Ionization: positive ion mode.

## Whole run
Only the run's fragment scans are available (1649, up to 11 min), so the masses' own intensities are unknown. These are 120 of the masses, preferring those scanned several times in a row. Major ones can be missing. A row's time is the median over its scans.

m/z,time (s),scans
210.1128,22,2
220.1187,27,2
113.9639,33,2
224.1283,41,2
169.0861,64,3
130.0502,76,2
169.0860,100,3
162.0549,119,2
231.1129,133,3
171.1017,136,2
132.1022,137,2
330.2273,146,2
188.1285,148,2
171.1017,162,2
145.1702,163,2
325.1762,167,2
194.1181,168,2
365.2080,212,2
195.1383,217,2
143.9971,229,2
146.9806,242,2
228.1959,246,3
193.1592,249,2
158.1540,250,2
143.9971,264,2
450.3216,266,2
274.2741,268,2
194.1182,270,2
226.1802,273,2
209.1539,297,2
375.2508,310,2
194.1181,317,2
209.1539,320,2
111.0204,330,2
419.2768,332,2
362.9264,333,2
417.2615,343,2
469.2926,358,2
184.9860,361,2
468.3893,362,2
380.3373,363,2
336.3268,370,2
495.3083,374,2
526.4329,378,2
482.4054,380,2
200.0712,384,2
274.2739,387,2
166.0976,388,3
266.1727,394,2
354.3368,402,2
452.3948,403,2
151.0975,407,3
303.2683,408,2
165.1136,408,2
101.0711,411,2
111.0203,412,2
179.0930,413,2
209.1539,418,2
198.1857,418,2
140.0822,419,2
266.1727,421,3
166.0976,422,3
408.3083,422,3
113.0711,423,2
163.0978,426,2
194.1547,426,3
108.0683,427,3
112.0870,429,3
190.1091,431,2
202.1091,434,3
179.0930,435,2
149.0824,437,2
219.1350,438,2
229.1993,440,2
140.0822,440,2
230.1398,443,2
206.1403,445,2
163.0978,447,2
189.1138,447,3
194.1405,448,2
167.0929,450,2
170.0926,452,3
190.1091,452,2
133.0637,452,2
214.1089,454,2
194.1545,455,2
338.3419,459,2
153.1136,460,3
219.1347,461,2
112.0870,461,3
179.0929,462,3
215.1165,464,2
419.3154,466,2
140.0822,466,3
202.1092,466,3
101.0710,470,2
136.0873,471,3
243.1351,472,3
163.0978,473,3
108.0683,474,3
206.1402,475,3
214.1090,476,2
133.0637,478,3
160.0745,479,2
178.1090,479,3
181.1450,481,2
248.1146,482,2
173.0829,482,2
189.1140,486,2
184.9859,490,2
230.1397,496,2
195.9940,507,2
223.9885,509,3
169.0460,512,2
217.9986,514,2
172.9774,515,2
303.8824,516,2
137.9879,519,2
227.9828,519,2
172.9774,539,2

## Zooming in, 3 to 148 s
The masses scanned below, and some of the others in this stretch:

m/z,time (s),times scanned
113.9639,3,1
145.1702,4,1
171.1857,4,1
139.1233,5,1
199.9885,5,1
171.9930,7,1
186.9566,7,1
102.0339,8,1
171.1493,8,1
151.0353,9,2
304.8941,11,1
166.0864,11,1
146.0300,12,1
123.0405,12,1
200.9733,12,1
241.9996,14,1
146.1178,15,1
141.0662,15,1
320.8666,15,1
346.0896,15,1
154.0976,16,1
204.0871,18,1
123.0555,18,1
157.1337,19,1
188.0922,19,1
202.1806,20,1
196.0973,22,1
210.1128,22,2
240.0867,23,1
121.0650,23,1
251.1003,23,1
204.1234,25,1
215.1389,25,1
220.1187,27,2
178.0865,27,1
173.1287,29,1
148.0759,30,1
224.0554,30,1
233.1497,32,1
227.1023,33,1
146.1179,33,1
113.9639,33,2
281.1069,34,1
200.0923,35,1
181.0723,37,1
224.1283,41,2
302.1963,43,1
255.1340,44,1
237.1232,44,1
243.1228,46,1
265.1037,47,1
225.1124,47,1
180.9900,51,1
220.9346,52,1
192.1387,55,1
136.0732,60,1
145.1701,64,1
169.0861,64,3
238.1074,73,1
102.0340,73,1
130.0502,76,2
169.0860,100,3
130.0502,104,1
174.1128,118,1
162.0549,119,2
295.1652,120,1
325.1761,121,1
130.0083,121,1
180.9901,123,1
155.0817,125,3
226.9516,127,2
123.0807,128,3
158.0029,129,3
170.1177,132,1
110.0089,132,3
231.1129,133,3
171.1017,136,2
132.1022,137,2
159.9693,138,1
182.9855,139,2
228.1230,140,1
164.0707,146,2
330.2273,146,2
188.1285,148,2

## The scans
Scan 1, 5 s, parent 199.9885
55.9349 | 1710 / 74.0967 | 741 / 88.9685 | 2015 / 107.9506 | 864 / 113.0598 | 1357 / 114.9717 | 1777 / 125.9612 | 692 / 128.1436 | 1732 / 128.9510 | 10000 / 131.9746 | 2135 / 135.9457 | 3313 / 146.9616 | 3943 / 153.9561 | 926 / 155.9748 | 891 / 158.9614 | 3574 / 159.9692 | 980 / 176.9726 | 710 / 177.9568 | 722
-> Likely inorganic or metal-containing ion.

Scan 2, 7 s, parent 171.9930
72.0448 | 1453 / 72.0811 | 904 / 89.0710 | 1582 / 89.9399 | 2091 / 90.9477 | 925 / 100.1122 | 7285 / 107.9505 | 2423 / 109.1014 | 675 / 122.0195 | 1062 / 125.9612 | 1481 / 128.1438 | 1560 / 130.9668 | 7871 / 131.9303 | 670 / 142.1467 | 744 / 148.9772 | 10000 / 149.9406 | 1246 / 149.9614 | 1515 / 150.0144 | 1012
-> Likely inorganic or metal-containing ion.

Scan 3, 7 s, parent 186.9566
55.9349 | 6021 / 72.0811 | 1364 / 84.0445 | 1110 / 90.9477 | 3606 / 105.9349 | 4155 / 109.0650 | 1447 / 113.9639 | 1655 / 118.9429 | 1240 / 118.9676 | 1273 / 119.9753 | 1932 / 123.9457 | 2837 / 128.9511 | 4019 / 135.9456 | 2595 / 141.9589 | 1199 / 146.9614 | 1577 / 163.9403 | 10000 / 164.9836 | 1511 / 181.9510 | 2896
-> Likely inorganic or metal-containing ion.

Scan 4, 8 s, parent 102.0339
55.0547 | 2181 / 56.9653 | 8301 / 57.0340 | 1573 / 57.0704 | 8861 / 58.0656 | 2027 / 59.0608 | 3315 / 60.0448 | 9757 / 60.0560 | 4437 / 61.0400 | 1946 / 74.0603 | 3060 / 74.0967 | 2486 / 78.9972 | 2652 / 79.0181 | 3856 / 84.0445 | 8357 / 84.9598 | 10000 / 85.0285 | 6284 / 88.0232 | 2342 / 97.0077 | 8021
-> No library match. Formula: undetermined.

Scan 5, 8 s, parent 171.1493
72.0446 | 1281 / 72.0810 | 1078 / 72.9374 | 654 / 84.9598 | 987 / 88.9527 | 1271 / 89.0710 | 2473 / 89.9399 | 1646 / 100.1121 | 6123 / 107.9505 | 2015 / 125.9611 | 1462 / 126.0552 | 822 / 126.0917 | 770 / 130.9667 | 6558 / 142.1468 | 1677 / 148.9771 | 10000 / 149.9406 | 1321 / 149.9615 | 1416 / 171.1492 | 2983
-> C9H19N2O+; most likely C9H18N2O as [M+H]+. No structure assigned. Some main peaks are unassigned, so the spectrum may be mixed.

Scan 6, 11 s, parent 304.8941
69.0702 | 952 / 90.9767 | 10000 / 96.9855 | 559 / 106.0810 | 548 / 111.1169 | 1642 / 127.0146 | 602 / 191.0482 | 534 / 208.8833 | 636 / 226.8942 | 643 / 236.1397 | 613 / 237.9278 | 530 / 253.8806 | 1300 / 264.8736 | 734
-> Likely inorganic or metal-containing ion.

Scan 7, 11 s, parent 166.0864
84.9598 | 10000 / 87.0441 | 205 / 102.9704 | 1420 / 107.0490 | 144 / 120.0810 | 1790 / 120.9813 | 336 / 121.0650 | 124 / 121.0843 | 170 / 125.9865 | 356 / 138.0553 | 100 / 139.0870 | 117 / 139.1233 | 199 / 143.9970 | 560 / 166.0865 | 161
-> Ion formula C9H12NO2+; adduct and structure open. Some main peaks are unassigned, so the spectrum may be mixed.

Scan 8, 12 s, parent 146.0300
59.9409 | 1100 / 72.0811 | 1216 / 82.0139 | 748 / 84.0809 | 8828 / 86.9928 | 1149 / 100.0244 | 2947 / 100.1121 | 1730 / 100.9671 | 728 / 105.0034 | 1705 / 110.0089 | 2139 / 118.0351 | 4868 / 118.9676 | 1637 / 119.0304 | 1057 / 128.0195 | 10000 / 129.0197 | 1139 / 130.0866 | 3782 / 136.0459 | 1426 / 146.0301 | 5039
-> Reads as magnesium adduct ion (MgC3H8NO4+).

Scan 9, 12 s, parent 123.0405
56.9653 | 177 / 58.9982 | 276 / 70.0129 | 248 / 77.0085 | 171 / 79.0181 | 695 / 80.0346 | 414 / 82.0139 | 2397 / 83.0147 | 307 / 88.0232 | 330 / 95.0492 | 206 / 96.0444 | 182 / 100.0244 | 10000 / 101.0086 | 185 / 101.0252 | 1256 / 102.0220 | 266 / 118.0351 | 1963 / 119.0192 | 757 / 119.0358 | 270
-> Reads as magnesium adduct ion (MgC4H7N2O+).

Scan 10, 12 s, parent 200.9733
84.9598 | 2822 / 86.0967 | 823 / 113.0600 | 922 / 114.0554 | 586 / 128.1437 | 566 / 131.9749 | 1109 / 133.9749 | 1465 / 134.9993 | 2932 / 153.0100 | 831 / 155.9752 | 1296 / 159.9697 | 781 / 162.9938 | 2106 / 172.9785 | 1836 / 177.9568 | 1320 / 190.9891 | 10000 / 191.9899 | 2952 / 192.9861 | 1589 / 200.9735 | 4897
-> Likely inorganic or metal-containing ion. This scan alone may not settle the call.

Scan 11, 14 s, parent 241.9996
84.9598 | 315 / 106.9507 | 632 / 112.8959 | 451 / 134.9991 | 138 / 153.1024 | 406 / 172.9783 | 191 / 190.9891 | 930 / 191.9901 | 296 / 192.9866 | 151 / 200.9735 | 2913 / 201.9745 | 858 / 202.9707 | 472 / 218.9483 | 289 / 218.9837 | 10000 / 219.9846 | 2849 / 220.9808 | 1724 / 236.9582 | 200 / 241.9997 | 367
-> Likely inorganic or metal-containing ion.

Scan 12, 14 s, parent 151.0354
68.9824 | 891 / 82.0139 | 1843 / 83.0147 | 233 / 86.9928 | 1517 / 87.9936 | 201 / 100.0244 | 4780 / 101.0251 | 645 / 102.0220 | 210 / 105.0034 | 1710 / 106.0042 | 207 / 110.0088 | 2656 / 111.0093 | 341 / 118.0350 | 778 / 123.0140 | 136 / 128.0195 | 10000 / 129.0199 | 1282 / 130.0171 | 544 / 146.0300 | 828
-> Reads as magnesium adduct ion (MgC5H7N2O2+).

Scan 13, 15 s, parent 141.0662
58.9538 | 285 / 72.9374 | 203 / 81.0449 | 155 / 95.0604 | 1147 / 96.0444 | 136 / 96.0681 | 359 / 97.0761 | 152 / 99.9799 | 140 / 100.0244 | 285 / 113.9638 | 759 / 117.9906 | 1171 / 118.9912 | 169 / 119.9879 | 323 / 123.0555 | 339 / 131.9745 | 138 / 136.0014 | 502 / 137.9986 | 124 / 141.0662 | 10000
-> Ion formula C6H9N2O2+; adduct and structure open. This scan alone may not settle the call.

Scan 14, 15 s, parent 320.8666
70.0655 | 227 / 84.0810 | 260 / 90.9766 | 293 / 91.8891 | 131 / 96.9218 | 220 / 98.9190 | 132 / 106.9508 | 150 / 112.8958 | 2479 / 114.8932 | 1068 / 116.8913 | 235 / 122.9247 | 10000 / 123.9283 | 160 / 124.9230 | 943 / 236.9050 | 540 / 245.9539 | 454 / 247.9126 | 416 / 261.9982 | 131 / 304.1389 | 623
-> Likely inorganic or metal-containing ion. This scan alone may not settle the call.

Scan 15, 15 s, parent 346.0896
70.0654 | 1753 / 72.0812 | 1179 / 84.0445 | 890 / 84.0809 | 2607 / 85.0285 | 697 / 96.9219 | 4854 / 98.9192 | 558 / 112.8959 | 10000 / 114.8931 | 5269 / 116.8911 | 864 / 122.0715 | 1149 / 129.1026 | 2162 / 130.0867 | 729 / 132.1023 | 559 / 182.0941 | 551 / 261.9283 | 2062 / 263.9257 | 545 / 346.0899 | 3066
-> Best ion formula, uncertain: C12H21KNO8+. This ion alone may not settle the call. Some main peaks are unassigned, so the spectrum may be mixed.

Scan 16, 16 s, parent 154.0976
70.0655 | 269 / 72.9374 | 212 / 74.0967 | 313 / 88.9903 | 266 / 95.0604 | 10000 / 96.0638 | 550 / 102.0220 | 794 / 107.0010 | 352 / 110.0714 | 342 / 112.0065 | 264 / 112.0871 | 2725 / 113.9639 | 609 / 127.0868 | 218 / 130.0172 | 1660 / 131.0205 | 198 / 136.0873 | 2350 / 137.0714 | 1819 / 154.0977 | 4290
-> [M+H]+ of C7H11N3O, probably N-Acetylhistamine, CC(=O)NCCc1c[nH]cn1.
Chance of each structure for C7H11N3O [M+H]+: 0.90 N-Acetylhistamine, CC(=O)NCCc1c[nH]cn1 | 0.10 none of these
Assigned peaks: 154.0977 precursor | 137.0714 C7H9N2O+ | 136.0873 C7H10N3+ | 112.0871 C5H10N3+ | 95.0604 C5H7N2+ (*CCc1c[nH]cn1)

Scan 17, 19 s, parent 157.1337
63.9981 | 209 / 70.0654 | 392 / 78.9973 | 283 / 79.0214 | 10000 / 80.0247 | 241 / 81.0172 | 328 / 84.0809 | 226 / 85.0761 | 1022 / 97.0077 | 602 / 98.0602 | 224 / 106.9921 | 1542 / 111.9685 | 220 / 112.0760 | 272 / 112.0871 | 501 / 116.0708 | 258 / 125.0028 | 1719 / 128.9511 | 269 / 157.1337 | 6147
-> Best ion formula, uncertain: C8H17N2O+. May be an in-source fragment. Some main peaks are unassigned, so the spectrum may be mixed.

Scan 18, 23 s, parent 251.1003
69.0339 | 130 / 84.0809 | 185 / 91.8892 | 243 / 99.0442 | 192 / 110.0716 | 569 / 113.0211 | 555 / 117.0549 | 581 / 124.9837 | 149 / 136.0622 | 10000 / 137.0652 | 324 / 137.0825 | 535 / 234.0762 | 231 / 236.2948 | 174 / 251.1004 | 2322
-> Ion formula C10H16N2NaO4+; adduct and structure open. This ion alone may not settle the call.

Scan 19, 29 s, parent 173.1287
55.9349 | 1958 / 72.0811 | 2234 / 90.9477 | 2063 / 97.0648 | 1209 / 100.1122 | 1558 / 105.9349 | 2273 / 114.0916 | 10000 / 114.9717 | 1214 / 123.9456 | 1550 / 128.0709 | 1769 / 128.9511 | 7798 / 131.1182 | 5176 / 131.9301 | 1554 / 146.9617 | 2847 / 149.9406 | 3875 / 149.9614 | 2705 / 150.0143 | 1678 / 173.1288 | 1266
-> [M+H]+ of C8H16N2O2; best candidate, uncertain: N-(4-acetamidobutyl)acetamide, CC(=O)NCCCCNC(C)=O. Some main peaks are unassigned, so the spectrum may be mixed.

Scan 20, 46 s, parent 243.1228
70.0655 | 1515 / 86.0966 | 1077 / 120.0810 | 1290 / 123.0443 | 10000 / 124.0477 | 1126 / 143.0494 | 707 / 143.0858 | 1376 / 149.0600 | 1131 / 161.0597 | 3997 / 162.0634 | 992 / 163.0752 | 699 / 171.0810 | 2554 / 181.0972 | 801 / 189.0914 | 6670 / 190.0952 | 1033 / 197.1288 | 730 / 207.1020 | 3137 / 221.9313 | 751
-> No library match. Formula: undetermined. Precursor loses 2 H2O to 207.1020, 3 H2O to 189.0914. Small ions: 123.0443 C7H7O2+, 120.0810 C8H10N+, 86.0966 C5H12N+, 70.0655 C4H8N+.

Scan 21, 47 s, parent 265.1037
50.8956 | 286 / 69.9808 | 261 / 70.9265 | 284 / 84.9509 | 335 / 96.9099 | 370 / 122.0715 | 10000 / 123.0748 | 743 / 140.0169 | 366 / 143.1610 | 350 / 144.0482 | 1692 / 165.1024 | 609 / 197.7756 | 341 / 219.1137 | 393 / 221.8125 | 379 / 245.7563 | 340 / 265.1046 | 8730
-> Best ion formula, uncertain: C12H18NaO5+. This ion alone may not settle the call.

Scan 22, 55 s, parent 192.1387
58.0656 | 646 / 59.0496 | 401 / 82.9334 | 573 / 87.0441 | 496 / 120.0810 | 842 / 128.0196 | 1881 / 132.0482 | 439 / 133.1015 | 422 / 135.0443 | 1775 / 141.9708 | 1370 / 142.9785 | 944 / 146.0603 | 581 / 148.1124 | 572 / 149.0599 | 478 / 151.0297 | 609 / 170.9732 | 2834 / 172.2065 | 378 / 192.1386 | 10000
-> Best ion formula, uncertain: C12H18NO+. This scan alone may not settle the call.

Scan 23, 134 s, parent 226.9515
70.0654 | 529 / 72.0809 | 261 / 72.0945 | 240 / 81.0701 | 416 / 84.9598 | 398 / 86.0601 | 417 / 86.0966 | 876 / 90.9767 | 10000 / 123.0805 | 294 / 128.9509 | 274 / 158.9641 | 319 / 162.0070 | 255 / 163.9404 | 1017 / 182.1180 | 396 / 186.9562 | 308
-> Likely salt cluster ion.

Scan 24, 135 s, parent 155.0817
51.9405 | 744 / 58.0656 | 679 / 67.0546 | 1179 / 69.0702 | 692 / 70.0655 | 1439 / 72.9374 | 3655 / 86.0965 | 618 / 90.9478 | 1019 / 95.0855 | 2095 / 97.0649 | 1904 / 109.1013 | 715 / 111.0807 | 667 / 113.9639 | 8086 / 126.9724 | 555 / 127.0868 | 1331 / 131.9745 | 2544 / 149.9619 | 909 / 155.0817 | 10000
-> C7H11N2O2+; most likely C7H10N2O2 as [M+H]+. No structure assigned.

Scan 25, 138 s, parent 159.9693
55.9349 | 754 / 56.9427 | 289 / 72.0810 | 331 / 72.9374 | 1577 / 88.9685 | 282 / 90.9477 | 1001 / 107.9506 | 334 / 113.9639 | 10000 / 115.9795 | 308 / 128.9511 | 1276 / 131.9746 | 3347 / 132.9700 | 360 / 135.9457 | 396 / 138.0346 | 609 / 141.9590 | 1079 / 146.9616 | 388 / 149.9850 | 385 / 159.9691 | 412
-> Likely inorganic or metal-containing ion.

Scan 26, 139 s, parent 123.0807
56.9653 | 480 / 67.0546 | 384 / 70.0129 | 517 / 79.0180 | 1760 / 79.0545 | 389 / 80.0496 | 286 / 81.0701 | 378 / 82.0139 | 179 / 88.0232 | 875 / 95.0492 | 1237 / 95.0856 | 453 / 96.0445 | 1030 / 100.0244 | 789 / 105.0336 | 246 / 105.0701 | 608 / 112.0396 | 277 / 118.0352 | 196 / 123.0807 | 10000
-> C8H11O+; most likely C8H10O as [M+H]+. No structure assigned.
Chance of each structure for C8H10O [M+H]+: 0.12 1-Phenylethanol, CC(O)c1ccccc1 | 0.05 2-Phenylethanol, OCCc1ccccc1 | 0.05 2-Methylbenzyl alcohol, Cc1ccccc1CO | 0.78 none of these
Assigned peaks: 123.0807 precursor | 105.0701 C8H9+ | 95.0856 C7H11+ | 95.0492 C6H7O+ | 81.0701 C6H9+ | 79.0545 C6H7+ | 79.0180 C5H3O+ | 67.0546 C5H7+

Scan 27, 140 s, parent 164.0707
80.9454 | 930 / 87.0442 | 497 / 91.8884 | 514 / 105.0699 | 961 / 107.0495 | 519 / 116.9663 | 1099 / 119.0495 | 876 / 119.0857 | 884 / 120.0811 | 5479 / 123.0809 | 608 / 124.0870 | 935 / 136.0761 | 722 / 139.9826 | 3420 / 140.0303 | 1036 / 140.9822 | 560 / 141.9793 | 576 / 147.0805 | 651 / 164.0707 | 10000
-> Best ion formula, uncertain: C9H10NO2+.

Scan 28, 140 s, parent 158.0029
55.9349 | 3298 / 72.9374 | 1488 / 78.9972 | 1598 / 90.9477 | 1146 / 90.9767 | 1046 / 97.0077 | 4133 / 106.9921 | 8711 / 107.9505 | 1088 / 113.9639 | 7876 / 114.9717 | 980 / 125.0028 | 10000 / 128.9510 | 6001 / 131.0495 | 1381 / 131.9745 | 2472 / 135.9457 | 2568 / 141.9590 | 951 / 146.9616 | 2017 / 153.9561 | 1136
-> Reads as iron adduct ion (FeC5H10O2+). This scan alone may not settle the call.

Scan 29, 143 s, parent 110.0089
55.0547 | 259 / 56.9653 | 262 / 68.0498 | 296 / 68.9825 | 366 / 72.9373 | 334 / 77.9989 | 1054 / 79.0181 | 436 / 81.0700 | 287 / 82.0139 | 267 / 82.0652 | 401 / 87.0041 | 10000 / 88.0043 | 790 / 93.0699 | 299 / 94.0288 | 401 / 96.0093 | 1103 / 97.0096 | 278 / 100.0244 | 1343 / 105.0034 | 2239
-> Reads as magnesium adduct ion (MgC3H4NO2+).

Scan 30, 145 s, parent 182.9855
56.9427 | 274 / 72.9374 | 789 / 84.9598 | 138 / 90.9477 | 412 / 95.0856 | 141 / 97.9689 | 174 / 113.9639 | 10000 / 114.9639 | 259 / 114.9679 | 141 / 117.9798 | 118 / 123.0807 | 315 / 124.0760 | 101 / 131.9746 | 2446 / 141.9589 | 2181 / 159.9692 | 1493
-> Likely inorganic or metal-containing ion.

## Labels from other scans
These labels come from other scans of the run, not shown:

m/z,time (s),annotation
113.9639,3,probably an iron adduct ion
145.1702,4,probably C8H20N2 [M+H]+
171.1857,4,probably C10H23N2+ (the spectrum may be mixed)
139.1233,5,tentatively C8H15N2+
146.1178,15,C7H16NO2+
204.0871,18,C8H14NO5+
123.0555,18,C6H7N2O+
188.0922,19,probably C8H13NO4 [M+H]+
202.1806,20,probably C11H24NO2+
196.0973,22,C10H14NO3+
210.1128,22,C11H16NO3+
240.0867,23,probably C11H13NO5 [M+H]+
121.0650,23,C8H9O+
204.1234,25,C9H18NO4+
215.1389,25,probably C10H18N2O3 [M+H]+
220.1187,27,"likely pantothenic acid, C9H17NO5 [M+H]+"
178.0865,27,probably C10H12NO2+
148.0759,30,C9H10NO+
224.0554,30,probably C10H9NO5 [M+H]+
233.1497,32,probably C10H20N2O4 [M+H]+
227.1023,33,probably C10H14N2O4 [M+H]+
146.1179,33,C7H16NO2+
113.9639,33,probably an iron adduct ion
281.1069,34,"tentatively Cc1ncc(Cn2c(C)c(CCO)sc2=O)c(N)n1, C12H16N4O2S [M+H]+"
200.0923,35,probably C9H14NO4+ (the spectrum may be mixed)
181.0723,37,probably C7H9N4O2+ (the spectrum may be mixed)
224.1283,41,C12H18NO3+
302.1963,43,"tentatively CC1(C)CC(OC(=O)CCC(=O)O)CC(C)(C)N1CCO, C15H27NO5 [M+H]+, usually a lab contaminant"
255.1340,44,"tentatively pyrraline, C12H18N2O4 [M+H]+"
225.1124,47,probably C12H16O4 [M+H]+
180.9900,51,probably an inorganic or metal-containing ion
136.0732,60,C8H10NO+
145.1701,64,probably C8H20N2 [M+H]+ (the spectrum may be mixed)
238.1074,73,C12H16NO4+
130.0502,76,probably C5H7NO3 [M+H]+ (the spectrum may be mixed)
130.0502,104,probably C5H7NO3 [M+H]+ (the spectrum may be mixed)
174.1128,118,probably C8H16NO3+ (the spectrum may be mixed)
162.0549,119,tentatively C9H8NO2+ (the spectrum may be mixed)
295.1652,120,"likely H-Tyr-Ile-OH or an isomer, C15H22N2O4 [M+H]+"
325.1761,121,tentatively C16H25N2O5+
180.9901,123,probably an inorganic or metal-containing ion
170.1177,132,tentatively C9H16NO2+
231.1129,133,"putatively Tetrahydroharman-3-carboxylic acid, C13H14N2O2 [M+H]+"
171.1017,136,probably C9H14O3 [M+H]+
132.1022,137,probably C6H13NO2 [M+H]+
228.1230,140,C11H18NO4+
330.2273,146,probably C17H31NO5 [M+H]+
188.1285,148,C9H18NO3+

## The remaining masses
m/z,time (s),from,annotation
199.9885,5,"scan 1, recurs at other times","probably an inorganic or metal-containing ion (perhaps background, or a peak's tail)"
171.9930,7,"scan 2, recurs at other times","probably an inorganic or metal-containing ion (perhaps background, or a peak's tail)"
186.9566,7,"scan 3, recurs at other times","probably an inorganic or metal-containing ion (perhaps background, or a peak's tail)"
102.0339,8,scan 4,unlabelled
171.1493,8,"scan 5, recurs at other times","probably C9H18N2O [M+H]+ (the spectrum may be mixed) (perhaps background, or a peak's tail)"
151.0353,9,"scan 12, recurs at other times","probably a magnesium adduct ion (perhaps background, or a peak's tail)"
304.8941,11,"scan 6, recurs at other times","probably an inorganic or metal-containing ion (perhaps background, or a peak's tail)"
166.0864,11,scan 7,probably C9H12NO2+ (the spectrum may be mixed)
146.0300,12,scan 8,probably a magnesium adduct ion
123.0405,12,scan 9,probably a magnesium adduct ion
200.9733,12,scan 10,probably an inorganic or metal-containing ion
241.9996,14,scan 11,probably an inorganic or metal-containing ion
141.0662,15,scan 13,probably C6H9N2O2+
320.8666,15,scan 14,probably an inorganic or metal-containing ion
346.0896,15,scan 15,tentatively C12H21KNO8+ (the spectrum may be mixed)
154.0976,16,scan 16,"likely N-Acetylhistamine, C7H11N3O [M+H]+"
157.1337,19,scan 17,tentatively C8H17N2O+ (the spectrum may be mixed)
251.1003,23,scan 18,probably C10H16N2NaO4+
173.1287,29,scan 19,"tentatively N-(4-acetamidobutyl)acetamide, C8H16N2O2 [M+H]+ (the spectrum may be mixed)"
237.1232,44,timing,probably [M+H-H2O]+ of the molecule that gives 255.1340 (tentatively pyrraline)
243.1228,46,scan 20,unlabelled
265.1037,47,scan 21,tentatively C12H18NaO5+
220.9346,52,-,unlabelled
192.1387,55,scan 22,tentatively C12H18NO+
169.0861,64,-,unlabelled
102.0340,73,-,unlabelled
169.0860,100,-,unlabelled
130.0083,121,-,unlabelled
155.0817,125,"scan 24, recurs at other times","probably C7H10N2O2 [M+H]+ (perhaps background, or a peak's tail)"
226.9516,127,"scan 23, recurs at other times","probably a salt cluster ion (perhaps background, or a peak's tail)"
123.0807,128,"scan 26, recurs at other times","probably C8H10O [M+H]+ (perhaps background, or a peak's tail)"
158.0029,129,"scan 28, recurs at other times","probably an iron adduct ion (perhaps background, or a peak's tail)"
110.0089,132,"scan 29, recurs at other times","probably a magnesium adduct ion (perhaps background, or a peak's tail)"
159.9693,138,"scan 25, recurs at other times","probably an inorganic or metal-containing ion (perhaps background, or a peak's tail)"
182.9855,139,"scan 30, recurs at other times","probably an inorganic or metal-containing ion (perhaps background, or a peak's tail)"
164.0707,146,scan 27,tentatively C9H10NO2+

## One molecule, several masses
- At 44 s, 2 masses probably come from one molecule, tentatively pyrraline (C12H18N2O4): 255.1340 [M+H]+ and 237.1232 [M+H-H2O]+.